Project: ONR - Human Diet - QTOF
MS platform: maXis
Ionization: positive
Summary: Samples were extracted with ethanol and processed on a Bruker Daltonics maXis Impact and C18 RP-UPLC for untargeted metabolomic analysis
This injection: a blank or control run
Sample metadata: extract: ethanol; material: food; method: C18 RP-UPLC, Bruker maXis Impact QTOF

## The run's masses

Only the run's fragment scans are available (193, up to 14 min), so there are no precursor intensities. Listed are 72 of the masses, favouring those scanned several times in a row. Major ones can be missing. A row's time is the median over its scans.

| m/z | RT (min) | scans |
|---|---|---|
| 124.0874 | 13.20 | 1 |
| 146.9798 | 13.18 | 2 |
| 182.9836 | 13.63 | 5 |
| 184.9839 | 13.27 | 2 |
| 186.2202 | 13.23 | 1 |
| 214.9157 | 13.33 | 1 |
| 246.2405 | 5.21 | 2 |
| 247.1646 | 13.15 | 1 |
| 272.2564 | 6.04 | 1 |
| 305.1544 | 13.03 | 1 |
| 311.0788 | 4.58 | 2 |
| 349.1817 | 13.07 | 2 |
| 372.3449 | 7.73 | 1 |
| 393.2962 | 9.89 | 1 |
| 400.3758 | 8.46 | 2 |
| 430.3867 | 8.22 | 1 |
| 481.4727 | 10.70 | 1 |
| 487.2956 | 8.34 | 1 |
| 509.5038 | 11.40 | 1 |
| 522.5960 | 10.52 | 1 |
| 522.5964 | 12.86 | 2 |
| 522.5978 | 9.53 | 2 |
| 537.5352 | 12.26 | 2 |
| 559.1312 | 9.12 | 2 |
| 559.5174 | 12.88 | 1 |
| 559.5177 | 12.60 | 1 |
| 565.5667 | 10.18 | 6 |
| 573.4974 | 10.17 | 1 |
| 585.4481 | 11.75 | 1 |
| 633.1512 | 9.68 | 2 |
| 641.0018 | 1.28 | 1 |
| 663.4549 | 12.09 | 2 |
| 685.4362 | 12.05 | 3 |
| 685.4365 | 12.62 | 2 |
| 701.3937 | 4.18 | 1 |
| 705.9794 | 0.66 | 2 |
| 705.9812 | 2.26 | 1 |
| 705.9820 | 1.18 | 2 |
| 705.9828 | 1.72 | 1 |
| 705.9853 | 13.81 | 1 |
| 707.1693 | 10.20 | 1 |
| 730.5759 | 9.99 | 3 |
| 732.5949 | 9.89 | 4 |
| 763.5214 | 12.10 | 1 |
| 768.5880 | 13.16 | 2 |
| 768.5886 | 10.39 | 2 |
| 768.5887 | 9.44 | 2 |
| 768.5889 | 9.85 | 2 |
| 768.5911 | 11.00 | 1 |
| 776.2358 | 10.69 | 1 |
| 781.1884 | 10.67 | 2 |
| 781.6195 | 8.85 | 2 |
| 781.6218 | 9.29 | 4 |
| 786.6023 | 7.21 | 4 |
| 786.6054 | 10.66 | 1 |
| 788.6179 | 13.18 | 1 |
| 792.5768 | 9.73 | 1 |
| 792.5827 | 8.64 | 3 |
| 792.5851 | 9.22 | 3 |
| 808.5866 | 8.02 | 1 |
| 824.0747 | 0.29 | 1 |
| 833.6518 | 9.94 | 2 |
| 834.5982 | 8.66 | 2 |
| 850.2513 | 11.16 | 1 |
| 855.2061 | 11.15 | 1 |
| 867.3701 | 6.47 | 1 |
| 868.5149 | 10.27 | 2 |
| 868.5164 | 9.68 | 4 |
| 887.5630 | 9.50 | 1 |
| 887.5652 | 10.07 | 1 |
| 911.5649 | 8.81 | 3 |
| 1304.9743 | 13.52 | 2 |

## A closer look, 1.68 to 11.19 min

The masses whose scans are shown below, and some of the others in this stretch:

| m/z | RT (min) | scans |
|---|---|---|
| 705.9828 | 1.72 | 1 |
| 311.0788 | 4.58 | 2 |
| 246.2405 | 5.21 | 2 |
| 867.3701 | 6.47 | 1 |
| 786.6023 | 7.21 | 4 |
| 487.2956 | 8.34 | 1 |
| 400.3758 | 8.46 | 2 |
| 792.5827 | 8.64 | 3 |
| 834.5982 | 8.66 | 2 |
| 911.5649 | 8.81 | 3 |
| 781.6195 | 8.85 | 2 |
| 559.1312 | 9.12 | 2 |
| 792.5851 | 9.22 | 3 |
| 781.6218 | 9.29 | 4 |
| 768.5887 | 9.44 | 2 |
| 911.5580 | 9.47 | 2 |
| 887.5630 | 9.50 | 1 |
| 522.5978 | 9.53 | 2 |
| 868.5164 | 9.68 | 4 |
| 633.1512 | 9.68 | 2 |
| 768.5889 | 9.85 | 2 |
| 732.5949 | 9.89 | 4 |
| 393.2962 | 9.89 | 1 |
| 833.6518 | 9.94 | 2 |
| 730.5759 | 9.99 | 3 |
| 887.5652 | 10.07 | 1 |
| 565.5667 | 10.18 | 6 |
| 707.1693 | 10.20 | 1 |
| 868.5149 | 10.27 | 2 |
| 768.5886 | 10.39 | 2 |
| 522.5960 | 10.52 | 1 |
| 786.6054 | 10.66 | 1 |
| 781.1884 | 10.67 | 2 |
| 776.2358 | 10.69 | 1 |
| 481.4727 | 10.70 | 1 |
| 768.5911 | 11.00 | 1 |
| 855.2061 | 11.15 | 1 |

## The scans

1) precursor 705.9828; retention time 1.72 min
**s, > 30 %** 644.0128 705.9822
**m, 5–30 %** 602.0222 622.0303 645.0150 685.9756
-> No confident match or formula.

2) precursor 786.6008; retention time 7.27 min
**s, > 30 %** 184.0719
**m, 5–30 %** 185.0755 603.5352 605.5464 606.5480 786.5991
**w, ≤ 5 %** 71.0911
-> Tentative composition C44H85NO8P+. A better scan would help confirm this.

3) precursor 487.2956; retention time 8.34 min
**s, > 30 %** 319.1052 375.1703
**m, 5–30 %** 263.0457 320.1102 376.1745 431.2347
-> Ion formula C29H44O4P+; adduct and structure open.

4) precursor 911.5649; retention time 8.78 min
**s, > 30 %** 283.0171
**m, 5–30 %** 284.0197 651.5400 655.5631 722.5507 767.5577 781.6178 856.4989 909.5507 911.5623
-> Ion formula C47H85NaO13P+; adduct and structure open.

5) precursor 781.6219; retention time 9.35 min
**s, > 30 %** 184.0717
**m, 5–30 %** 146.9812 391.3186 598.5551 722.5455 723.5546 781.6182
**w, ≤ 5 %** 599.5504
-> Ion formula C43H87N2NaO6P+; adduct and structure open.

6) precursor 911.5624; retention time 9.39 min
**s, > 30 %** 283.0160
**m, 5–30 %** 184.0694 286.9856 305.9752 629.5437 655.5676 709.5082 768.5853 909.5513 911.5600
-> Likely formula C47H85O13P ([M+Na]+, ion C47H85NaO13P+). A better scan would help confirm this.
Fragment ions:
  m/z 655.5676 C43H75O4+
  m/z 911.5600 precursor

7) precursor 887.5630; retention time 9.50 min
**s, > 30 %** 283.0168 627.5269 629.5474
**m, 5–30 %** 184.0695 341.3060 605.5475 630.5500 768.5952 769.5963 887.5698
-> Likely formula C45H85O13P ([M+Na]+, ion C45H85NaO13P+).
Fragment ions:
  m/z 283.0168 C15H8O4P+
  m/z 341.3060 C21H41O3+
  m/z 605.5475 C37H74NaO4+
  m/z 629.5474 C39H74NaO4+
  m/z 887.5698 precursor

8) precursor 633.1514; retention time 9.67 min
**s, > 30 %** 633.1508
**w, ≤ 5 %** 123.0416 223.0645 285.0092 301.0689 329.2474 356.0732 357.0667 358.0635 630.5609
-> Likely siloxane background ion. A better scan would help confirm this.

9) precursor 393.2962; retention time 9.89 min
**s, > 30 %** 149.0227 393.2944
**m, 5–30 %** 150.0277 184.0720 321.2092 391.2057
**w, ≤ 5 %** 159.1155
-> Tentative composition C22H42NaO4+. A better scan would help confirm this.

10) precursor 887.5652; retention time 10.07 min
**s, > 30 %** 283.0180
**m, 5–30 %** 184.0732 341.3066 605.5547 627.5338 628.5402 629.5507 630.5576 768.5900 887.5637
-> Likely formula C45H85O13P ([M+Na]+, ion C45H85NaO13P+).
Fragment ions:
  m/z 283.0180 C6H13NaO9P+
  m/z 341.3066 C21H41O3+
  m/z 887.5637 precursor

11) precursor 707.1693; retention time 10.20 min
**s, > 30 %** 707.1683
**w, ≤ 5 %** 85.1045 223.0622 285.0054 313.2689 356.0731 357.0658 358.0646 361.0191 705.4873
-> Likely siloxane background ion. A better scan would help confirm this.

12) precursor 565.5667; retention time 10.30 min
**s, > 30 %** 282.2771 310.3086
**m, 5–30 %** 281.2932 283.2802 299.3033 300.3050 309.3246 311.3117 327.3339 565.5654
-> Tentative composition C36H73N2O2+. The call may need more than this one scan.

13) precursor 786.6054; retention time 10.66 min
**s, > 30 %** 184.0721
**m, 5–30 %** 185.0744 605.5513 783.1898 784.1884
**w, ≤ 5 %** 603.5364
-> Ion formula C44H85NO8P+; adduct and structure open.

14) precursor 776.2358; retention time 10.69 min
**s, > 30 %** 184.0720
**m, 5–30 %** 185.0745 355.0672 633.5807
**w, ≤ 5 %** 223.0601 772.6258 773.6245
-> Likely siloxane background ion.

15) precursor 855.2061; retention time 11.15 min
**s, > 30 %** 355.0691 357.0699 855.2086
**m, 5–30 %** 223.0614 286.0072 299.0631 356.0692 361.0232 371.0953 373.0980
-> Likely siloxane background ion.

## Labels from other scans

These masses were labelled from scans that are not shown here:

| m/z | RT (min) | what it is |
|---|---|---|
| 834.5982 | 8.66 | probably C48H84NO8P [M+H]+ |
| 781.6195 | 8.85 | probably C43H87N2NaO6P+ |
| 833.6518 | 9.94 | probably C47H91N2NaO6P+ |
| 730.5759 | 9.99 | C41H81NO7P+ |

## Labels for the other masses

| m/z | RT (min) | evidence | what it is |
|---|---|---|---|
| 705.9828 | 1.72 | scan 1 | unlabelled |
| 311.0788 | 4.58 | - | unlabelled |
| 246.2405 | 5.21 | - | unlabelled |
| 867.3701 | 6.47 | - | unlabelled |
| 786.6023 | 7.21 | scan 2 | tentatively C44H85NO8P+ |
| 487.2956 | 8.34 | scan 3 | probably C29H44O4P+ |
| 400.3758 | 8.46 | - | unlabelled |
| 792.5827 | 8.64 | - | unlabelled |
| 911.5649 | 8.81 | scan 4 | probably C47H85NaO13P+ |
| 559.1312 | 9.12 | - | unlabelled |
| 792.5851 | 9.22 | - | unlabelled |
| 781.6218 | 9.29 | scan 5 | probably C43H87N2NaO6P+ |
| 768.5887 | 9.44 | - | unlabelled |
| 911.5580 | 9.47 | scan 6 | probably C47H85O13P [M+Na]+ |
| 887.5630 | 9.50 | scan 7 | probably C45H85O13P [M+Na]+ |
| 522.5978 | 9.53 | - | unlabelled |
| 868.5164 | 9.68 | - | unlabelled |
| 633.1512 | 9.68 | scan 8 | probably a siloxane background ion |
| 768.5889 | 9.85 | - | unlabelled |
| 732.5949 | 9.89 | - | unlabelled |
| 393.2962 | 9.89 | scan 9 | tentatively C22H42NaO4+ |
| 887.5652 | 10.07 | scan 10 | probably C45H85O13P [M+Na]+ |
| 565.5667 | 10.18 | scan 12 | tentatively C36H73N2O2+ |
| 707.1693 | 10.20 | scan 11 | probably a siloxane background ion |
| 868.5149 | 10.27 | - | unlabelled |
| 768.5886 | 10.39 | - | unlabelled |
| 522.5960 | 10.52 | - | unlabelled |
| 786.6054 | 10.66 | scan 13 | probably C44H85NO8P+ |
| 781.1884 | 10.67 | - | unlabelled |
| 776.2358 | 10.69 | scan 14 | probably a siloxane background ion |
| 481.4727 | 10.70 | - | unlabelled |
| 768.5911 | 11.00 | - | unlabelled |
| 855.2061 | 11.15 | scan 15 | probably a siloxane background ion |